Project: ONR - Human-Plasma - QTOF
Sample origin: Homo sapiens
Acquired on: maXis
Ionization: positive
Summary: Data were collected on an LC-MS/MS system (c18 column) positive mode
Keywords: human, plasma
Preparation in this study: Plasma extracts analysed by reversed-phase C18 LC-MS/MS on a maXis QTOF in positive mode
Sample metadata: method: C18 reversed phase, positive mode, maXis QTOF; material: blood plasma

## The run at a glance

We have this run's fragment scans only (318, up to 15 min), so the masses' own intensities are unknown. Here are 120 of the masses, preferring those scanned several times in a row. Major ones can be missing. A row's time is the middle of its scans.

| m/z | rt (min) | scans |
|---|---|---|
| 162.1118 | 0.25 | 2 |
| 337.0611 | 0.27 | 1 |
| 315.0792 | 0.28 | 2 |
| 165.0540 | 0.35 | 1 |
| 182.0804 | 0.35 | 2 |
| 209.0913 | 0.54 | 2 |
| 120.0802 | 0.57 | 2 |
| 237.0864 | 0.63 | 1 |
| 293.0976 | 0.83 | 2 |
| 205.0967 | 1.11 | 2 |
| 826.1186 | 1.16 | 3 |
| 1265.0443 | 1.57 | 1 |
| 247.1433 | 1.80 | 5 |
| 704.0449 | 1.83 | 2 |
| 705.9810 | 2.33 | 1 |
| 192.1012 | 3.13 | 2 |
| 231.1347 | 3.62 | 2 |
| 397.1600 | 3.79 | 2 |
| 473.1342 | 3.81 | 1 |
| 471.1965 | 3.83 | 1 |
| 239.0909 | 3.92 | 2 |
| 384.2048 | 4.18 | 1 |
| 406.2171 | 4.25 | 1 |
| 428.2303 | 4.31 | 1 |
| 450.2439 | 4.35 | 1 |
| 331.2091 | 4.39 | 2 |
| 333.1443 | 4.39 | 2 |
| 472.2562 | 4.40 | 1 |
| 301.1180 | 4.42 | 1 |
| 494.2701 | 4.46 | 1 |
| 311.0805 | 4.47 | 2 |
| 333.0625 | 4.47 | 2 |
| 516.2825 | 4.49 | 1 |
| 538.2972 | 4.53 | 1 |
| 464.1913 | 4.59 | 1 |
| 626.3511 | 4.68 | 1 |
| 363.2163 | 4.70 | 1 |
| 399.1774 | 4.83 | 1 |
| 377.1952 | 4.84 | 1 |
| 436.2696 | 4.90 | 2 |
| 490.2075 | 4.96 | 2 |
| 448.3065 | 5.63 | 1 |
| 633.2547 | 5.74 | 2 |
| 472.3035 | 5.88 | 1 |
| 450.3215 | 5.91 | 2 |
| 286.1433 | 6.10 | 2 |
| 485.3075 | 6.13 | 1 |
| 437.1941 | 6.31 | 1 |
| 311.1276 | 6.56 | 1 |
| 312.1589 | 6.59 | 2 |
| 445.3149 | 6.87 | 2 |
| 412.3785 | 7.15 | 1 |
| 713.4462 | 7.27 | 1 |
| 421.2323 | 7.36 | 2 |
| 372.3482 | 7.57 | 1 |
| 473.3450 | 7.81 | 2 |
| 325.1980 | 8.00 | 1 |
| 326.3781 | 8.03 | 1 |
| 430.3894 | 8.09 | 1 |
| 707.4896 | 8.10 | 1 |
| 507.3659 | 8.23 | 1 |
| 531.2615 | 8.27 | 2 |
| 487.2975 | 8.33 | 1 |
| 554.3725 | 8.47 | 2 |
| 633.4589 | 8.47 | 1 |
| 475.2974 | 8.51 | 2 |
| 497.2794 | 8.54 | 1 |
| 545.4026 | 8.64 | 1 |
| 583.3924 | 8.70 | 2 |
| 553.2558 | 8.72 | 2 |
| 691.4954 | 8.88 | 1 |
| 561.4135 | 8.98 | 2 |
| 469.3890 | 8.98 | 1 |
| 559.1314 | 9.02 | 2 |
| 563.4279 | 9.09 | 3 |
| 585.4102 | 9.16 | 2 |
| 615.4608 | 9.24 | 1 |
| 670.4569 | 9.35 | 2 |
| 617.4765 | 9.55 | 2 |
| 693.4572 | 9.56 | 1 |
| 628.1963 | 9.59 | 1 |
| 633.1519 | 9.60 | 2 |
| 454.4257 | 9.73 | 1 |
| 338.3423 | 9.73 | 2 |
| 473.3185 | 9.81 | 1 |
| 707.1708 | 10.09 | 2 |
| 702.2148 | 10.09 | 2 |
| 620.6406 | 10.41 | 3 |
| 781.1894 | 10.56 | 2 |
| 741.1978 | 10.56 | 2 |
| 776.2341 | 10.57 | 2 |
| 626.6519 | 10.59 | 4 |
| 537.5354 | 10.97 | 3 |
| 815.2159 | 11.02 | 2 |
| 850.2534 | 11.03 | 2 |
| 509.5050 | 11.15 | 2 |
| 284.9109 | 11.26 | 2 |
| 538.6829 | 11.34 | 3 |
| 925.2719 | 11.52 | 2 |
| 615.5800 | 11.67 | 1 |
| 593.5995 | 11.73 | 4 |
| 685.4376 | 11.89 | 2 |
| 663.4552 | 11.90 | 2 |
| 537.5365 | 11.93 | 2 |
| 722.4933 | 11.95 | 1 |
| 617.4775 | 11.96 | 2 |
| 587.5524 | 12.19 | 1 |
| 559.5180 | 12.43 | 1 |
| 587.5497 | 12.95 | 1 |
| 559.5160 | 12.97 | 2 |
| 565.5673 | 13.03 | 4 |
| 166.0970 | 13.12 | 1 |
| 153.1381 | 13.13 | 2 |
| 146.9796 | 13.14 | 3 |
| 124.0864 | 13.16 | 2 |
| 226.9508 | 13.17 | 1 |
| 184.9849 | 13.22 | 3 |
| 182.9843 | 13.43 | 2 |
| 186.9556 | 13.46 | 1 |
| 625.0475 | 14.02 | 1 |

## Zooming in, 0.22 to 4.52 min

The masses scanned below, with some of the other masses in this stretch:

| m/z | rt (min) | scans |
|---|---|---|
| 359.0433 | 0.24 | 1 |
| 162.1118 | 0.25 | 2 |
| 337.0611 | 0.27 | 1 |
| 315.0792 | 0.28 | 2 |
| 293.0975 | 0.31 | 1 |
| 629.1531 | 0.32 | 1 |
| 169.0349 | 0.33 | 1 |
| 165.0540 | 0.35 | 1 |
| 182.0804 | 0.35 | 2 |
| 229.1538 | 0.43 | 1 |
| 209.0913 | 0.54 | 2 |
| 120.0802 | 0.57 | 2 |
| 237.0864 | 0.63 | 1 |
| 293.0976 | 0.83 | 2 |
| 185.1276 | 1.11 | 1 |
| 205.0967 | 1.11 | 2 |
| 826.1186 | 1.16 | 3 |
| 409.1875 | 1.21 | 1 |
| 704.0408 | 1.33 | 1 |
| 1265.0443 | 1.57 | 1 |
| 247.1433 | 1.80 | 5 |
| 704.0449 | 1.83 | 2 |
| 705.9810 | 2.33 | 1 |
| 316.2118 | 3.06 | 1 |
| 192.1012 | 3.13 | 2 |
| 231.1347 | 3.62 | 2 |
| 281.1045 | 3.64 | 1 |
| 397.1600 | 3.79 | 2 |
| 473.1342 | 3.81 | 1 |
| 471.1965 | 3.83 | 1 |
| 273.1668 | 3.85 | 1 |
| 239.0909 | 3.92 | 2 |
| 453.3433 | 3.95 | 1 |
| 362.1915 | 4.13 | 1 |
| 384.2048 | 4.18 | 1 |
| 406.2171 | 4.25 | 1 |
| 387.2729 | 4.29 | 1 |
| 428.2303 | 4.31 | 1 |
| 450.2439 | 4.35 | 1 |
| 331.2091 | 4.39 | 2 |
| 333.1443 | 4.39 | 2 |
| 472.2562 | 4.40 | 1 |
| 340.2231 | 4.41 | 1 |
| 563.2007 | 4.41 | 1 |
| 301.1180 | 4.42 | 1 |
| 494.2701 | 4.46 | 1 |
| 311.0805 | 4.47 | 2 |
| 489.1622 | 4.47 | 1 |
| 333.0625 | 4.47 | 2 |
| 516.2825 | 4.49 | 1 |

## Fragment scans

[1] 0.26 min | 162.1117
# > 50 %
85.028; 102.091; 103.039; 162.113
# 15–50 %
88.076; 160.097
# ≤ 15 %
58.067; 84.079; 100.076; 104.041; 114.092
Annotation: The ion is C7H16NO3+. (p = 1.00).
Peak formulas, by exact mass:
  84.079 C5H10N+
  85.028 C4H5O2+
  88.076 C4H10NO+
  100.076 C5H10NO+
  102.091 C5H12NO+
  103.039 C4H7O3+
  114.092 C6H12NO+
  162.113 C7H16NO3+ precursor

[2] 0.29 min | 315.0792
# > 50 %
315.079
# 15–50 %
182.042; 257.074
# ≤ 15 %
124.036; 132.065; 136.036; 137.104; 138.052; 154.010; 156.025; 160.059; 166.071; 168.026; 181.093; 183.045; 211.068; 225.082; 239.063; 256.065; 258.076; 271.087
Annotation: Level 2: EDTA | C10H16N2O8 | [M+Na]+ | O=C(O)CN(CCN(CC(=O)O)CC(=O)O)CC(=O)O No standard was run, so an isomer is possible.
Peak formulas, by exact mass:
  138.052 C5H9NNaO2+
  154.010 C4H5NNaO4+
  156.025 C4H7NNaO4+
  182.042 C6H9NNaO4+
  239.063 C8H12N2NaO5+
  257.074 C8H14N2NaO6+
  315.079 C10H16N2NaO8+ precursor

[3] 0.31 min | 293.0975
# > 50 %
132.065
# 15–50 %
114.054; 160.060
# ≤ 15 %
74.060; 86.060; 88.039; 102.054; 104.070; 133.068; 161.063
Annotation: Comes out with scan 2, and the two masses fit one molecule, C10H16N2O8, as [M+Na]+ there and [M+H]+ here. C10H16N2O8, seen as [M+H]+. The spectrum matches EDTA, O=C(O)CN(CCN(CC(=O)O)CC(=O)O)CC(=O)O (MSI level 2).
Peak formulas, by exact mass:
  74.060 C3H8NO+
  86.060 C4H8NO+
  88.039 C3H6NO2+
  102.054 C4H8NO2+
  104.070 C4H10NO2+
  114.054 C5H8NO2+
  132.065 C5H10NO3+
  160.060 C6H10NO4+

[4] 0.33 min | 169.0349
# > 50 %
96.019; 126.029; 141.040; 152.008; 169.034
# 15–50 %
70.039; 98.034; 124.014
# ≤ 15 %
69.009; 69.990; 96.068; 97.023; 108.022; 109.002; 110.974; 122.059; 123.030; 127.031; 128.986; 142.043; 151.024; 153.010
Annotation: C5H4N4O3, seen as [M+H]+. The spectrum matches Uric acid, O=c1[nH]c(=O)c2[nH]c(=O)[nH]c2[nH]1 (MSI level 2).
Peak formulas, by exact mass:
  69.009 C2HN2O+
  96.019 C3H2N3O+
  98.034 C3H4N3O+
  123.030 C4H3N4O+
  124.014 C4H2N3O2+
  126.029 C4H4N3O2+
  141.040 C4H5N4O2+
  151.024 C5H3N4O2+
  169.034 C5H5N4O3+ precursor

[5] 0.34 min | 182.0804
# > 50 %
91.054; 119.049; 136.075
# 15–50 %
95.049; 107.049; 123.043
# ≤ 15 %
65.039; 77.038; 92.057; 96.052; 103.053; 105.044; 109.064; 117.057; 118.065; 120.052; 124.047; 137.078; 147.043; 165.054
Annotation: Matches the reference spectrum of Tyrosine. Formula C9H11NO3, ion [M+H]+, structure NC(Cc1ccc(O)cc1)C(=O)O.
Peak formulas, by exact mass:
  65.039 C5H5+
  77.038 C6H5+ phenyl
  91.054 C7H7+ benzyl/tropylium
  95.049 C6H7O+
  103.053 C8H7+
  107.049 C7H7O+ hydroxybenzyl
  109.064 C7H9O+
  118.065 C8H8N+
  119.049 C8H7O+
  123.043 C7H7O2+
  136.075 C8H10NO+ tyrosine immonium
  147.043 C9H7O2+
  165.054 C9H9O3+

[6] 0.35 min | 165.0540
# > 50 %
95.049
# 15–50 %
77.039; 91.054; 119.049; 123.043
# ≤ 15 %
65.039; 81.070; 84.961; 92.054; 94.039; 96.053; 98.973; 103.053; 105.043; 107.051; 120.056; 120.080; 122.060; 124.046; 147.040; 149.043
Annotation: Appears at about the same time as scan 5, and the two masses fit one molecule, C9H11NO3, as [M+H]+ there and [M+H-NH3]+ here. The ion is then C9H9O3+.
Peak formulas, by exact mass:
  77.039 C6H5+
  91.054 C7H7+
  95.049 C6H7O+
  103.053 C8H7+
  119.049 C8H7O+
  123.043 C7H7O2+

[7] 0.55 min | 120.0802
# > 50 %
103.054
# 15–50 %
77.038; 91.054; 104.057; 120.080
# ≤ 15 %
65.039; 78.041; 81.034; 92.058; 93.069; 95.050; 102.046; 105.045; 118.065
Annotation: The ion is C8H10N+. (p = 1.00).
Peak formulas, by exact mass:
  77.038 C6H5+
  91.054 C7H7+
  103.054 C8H7+
  120.080 C8H10N+ precursor

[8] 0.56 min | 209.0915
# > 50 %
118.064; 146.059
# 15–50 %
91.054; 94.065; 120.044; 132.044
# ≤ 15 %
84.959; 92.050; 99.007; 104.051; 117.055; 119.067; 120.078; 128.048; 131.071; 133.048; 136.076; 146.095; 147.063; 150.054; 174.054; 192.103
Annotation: Putatively Kynurenine (C10H12N2O3, [M+H]+): C(=O)(O)C(N)CC(=O)c1ccccc1N No standard was run, so an isomer is possible.
Peak formulas, by exact mass:
  91.054 C7H7+
  94.065 C6H8N+
  99.007 C4H3O3+
  118.064 C8H8N+
  120.044 C7H6NO+
  128.048 C9H6N+
  132.044 C8H6NO+
  146.059 C9H8NO+
  174.054 C10H8NO2+

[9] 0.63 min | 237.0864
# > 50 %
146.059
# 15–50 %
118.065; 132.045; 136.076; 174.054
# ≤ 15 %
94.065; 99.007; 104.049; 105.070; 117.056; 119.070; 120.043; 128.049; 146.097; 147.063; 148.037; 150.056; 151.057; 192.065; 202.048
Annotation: C11H12N2O4, [M+H]+: Formylkynurenine or an isomer (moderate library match). O=C(CC(N)C(=O)O)c1ccccc1NC=O.
Peak formulas, by exact mass:
  94.065 C6H8N+
  99.007 C4H3O3+
  104.049 C7H6N+
  118.065 C8H8N+
  120.043 C7H6NO+
  136.076 C8H10NO+
  146.059 C9H8NO+
  174.054 C10H8NO2+
  192.065 C10H10NO3+
  202.048 C11H8NO3+

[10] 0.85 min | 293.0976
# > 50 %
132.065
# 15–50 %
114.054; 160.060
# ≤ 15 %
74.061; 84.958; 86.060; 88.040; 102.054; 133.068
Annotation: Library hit: EDTA; C10H16N2O8; [M+H]+; O=C(O)CN(CCN(CC(=O)O)CC(=O)O)CC(=O)O.
Peak formulas, by exact mass:
  74.061 C3H8NO+
  86.060 C4H8NO+
  88.040 C3H6NO2+
  102.054 C4H8NO2+
  114.054 C5H8NO2+
  132.065 C5H10NO3+
  160.060 C6H10NO4+

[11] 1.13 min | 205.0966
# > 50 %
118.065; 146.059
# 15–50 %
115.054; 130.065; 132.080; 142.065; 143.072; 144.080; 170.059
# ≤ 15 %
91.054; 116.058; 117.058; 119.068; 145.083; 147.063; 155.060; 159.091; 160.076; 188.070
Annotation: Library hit: Tryptophan; C11H12N2O2; [M+H]+; NC(Cc1c[nH]c2ccccc12)C(=O)O.
Peak formulas, by exact mass:
  91.054 C7H7+
  115.054 C9H7+
  118.065 C8H8N+
  130.065 C9H8N+ indolylmethyl (quinolinium)
  132.080 C9H10N+
  142.065 C10H8N+
  143.072 C10H9N+•
  144.080 C10H10N+
  146.059 C9H8NO+
  159.091 C10H11N2+ tryptophan immonium
  170.059 C11H8NO+
  188.070 C11H10NO2+

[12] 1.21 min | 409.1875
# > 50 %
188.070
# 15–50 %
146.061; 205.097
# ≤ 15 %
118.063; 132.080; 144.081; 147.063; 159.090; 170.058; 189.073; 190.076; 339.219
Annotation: The ion is C22H25N4O4+. (p = 0.99).
Peak formulas, by exact mass:
  144.081 C10H10N+
  188.070 C11H10NO2+
  205.097 C11H13N2O2+

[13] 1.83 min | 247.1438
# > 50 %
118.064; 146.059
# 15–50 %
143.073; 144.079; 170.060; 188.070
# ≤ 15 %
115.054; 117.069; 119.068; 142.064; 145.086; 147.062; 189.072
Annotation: The ion is C14H19N2O2+. (p = 1.00).
Peak formulas, by exact mass:
  117.069 C9H9+
  118.064 C8H8N+
  142.064 C10H8N+
  143.073 C10H9N+•
  144.079 C10H10N+
  146.059 C9H8NO+
  170.060 C11H8NO+
  188.070 C11H10NO2+

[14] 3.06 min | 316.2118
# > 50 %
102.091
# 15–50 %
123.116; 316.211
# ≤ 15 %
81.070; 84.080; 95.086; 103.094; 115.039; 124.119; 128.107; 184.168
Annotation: Likely formula C16H29NO5 ([M+H]+, ion C16H30NO5+). (p = 0.92).
Peak formulas, by exact mass:
  81.070 C6H9+
  84.080 C5H10N+
  102.091 C5H12NO+
  115.039 C5H7O3+
  123.116 C9H15+
  128.107 C7H14NO+
  316.211 C16H30NO5+ precursor
Chance of each structure for C16H29NO5 [M+H]+:
  COC(=O)CCC(=O)OCCN1C(C)(C)CC(O)CC1(C)C: 11%
  CC1(C)CC(OC(=O)CCCC(=O)O)CC(C)(C)N1CCO (in silico): 3%
  COC(=O)CCC(=O)OC1CC(C)(C)N(CCO)C(C)(C)C1 (in silico): 3%
  not listed: 83%

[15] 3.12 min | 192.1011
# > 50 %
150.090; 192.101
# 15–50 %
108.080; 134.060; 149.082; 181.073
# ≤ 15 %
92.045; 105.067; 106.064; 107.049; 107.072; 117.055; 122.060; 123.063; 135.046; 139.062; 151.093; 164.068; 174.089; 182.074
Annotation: The ion is C11H14NO2+. (p = 1.00).
Peak formulas, by exact mass:
  106.064 C7H8N+
  107.049 C7H7O+
  107.072 C7H9N+•
  108.080 C7H10N+
  122.060 C7H8NO+
  134.060 C8H8NO+
  149.082 C9H11NO+•
  150.090 C9H12NO+
  192.101 C11H14NO2+ precursor

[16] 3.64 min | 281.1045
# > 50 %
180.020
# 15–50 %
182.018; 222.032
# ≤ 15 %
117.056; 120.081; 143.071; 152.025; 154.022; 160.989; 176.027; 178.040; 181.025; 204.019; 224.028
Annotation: The ion is C14H18ClN2O2+. (p = 0.94). Likely class: Carboxylic acids and derivatives.
Peak formulas, by exact mass:
  152.025 C8H7ClN+
  176.027 C10H7ClN+
  180.020 C9H7ClNO+
  222.032 C11H9ClNO2+

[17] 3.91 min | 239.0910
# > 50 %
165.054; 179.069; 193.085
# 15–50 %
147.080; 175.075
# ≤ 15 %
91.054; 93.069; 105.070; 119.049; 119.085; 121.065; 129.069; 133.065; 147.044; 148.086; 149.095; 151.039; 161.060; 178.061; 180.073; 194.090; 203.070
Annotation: Likely formula C12H14O5 ([M+H]+, ion C12H15O5+). (p = 0.78).
Peak formulas, by exact mass:
  91.054 C7H7+
  105.070 C8H9+
  119.049 C8H7O+
  119.085 C9H11+
  133.065 C9H9O+
  147.044 C9H7O2+
  147.080 C10H11O+
  149.095 C10H13O+
  151.039 C8H7O3+
  165.054 C9H9O3+
  175.075 C11H11O2+
  179.069 C10H11O3+
  193.085 C11H13O3+
Chance of each structure for C12H14O5 [M+H]+:
  3-carboxy-4-methyl-5-propylene-2-furanpropanoic acid, CC=Cc1oc(CCC(=O)O)c(C(=O)O)c1C: 35%
  3,4-dimethyl-5-carboxyethyl-2-furanacrylic acid, Cc1c(C=CC(=O)O)oc(CCC(=O)O)c1C: 5%
  not listed: 60%

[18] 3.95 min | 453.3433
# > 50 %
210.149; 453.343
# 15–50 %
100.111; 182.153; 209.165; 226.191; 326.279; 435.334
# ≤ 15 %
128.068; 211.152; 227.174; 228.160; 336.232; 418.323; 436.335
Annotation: The ion is C24H45N4O4+. (p = 1.00).
Peak formulas, by exact mass:
  182.153 C11H20NO+
  209.165 C12H21N2O+
  210.149 C12H20NO2+
  226.191 C12H24N3O+
  227.174 C12H23N2O2+
  326.279 C18H36N3O2+
  453.343 C24H45N4O4+ precursor

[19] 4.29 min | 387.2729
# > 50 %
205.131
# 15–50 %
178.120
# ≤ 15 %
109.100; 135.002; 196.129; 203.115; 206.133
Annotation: The ion is C20H36N4NaO2+. (p = 0.98).
Peak formulas, by exact mass:
  178.120 C9H17NNaO+
  196.129 C9H19NNaO2+
  203.115 C10H16N2NaO+
  205.131 C10H18N2NaO+

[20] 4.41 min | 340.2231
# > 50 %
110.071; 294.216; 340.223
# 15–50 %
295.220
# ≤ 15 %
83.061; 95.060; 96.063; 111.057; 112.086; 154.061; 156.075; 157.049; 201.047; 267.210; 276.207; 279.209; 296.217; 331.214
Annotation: Likely formula C17H29N3O4 ([M+H]+, ion C17H30N3O4+). (p = 0.71).
Peak formulas, by exact mass:
  95.060 C5H7N2+
  110.071 C5H8N3+
  156.075 C6H10N3O2+
  294.216 C16H28N3O2+
  340.223 C17H30N3O4+ precursor
Chance of each structure for C17H29N3O4 [M+H]+:
  CCCCCCCCC(O)CC(=O)NC(Cc1cnc[nH]1)C(=O)O (in silico): 7%
  CCCCCCCCCC(O)C(=O)NC(Cc1cnc[nH]1)C(=O)O (in silico): 6%
  not listed: 87%

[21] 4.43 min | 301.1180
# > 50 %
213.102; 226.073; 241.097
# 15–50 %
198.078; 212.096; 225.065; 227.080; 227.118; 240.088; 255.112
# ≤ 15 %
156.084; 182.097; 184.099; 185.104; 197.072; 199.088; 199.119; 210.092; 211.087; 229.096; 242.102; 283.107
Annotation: Likely formula C16H16N2O4 ([M+H]+, ion C16H17N2O4+). (p = 0.77).
Peak formulas, by exact mass:
  198.078 C12H10N2O+•
  210.092 C14H12NO+
  213.102 C13H13N2O+
  225.065 C13H9N2O2+
  226.073 C13H10N2O2+•
  227.080 C13H11N2O2+
  227.118 C14H15N2O+
  229.096 C13H13N2O2+
  240.088 C14H12N2O2+•
  241.097 C14H13N2O2+
  255.112 C15H15N2O2+
  283.107 C16H15N2O3+

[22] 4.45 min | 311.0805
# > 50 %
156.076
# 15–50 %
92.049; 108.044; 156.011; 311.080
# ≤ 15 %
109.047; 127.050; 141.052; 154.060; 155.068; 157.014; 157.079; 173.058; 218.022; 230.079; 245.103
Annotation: Likely Sulfadimethoxine, COc1cc(NS(=O)(=O)c2ccc(N)cc2)nc(OC)n1 (C12H14N4O4S, [M+H]+). (p = 0.79).
Peak formulas, by exact mass:
  92.049 C6H6N+
  108.044 C6H6NO+
  154.060 C6H8N3O2+
  156.011 C6H6NO2S+
  156.076 C6H10N3O2+
  218.022 C6H8N3O4S+
  245.103 C12H13N4O2+
  311.080 C12H15N4O4S+ precursor
Chance of each structure for C12H14N4O4S [M+H]+:
  Sulfadimethoxine, COc1cc(NS(=O)(=O)c2ccc(N)cc2)nc(OC)n1: 79%
  sulphamoprine, COc1cc(OC)nc(NS(=O)(=O)c2ccc(N)cc2)n1: 9%
  Sulfadoxine, COc1ncnc(NS(=O)(=O)c2ccc(N)cc2)c1OC: 5%
  not listed: 7%

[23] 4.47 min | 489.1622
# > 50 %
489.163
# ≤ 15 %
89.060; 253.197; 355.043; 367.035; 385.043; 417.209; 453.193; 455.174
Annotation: Losses from the precursor: H2S to 455.174. By mass alone: 89.060 C4H9O2+. Often a marker: 89.060 (polyethylene glycol unit); isomers are possible.

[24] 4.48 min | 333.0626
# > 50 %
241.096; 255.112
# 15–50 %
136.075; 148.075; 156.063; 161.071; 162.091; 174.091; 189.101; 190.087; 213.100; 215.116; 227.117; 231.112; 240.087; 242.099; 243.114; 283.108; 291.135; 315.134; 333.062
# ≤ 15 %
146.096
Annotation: Appears at about the same time as scan 22, and the two masses fit one molecule, C12H14N4O4S, as [M+H]+ there and [M+Na]+ here. So this ion is probably C12H14N4NaO4S+.

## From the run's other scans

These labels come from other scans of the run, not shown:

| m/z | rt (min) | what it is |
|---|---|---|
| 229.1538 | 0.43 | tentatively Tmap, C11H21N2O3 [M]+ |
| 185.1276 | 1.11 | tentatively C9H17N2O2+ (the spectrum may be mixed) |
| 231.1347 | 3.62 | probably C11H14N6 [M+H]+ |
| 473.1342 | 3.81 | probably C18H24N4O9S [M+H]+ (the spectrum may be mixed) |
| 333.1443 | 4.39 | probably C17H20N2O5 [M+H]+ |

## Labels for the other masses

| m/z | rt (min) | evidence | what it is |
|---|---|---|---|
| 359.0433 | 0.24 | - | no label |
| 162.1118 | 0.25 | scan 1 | C7H16NO3+ |
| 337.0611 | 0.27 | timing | probably [M+2Na-H]+ of the molecule that gives 293.0975 (putatively EDTA), usually a lab contaminant |
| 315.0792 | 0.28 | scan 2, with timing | probably [M+Na]+ of the molecule that gives 293.0975 (putatively EDTA), usually a lab contaminant |
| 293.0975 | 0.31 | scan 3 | putatively EDTA, C10H16N2O8 [M+H]+, usually a lab contaminant |
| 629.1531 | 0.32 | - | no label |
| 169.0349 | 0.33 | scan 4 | putatively Uric acid, C5H4N4O3 [M+H]+ |
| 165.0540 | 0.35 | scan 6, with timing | probably [M+H-NH3]+ of the molecule that gives 182.0804 (putatively Tyrosine) |
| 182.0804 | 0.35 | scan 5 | putatively Tyrosine, C9H11NO3 [M+H]+ |
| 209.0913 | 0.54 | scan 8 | putatively Kynurenine, C10H12N2O3 [M+H]+ |
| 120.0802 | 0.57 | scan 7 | C8H10N+ |
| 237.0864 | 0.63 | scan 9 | tentatively Formylkynurenine or an isomer, C11H12N2O4 [M+H]+ |
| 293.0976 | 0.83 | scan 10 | putatively EDTA, C10H16N2O8 [M+H]+, usually a lab contaminant |
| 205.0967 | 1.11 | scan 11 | putatively Tryptophan, C11H12N2O2 [M+H]+ |
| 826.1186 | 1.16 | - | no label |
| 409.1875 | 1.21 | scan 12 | C22H25N4O4+ |
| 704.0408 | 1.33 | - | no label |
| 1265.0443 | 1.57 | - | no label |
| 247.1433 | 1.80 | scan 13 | C14H19N2O2+ |
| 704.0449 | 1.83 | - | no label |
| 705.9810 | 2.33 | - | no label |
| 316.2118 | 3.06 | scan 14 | probably C16H29NO5 [M+H]+ |
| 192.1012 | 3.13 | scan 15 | C11H14NO2+ |
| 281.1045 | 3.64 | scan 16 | C14H18ClN2O2+ |
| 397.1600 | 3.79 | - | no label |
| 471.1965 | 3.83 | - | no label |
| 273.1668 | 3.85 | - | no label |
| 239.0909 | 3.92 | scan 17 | probably C12H14O5 [M+H]+ |
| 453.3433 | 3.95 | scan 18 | C24H45N4O4+ |
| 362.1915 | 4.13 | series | probably a PEG-type polymer or detergent, one of a series 44.026 Da apart in neutral mass |
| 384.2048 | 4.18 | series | probably a PEG-type polymer or detergent, one of a series 44.026 Da apart in neutral mass |
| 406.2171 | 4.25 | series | probably a PEG-type polymer or detergent, one of a series 44.026 Da apart in neutral mass |
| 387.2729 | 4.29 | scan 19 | C20H36N4NaO2+ |
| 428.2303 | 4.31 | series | probably a PEG-type polymer or detergent, one of a series 44.026 Da apart in neutral mass |
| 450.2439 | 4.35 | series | probably a PEG-type polymer or detergent, one of a series 44.026 Da apart in neutral mass |
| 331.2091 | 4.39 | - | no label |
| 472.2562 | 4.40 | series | probably a PEG-type polymer or detergent, one of a series 44.026 Da apart in neutral mass |
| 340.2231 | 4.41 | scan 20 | probably C17H29N3O4 [M+H]+ |
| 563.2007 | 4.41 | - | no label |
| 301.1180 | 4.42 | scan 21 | probably C16H16N2O4 [M+H]+ |
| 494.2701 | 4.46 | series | probably a PEG-type polymer or detergent, one of a series 44.026 Da apart in neutral mass |
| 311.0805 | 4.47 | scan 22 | likely Sulfadimethoxine, C12H14N4O4S [M+H]+, often an added standard |
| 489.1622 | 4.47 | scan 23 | no label |
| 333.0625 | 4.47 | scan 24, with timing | probably [M+Na]+ of the molecule that gives 311.0805 (likely Sulfadimethoxine), often an added standard |
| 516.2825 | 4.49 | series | probably a PEG-type polymer or detergent, one of a series 44.026 Da apart in neutral mass |

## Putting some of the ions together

- At 0.31 min, 3 masses probably come from one molecule, putatively EDTA (C10H16N2O8), usually a lab contaminant: 293.0975 [M+H]+, 315.0792 [M+Na]+ and 337.0611 [M+2Na-H]+.
- At 0.35 min, 2 masses probably come from one molecule, putatively Tyrosine (C9H11NO3): 182.0804 [M+H]+ and 165.0540 [M+H-NH3]+.
- At 4.47 min, 2 masses probably come from one molecule, likely Sulfadimethoxine (C12H14N4O4S), often an added standard: 311.0805 [M+H]+ and 333.0625 [M+Na]+.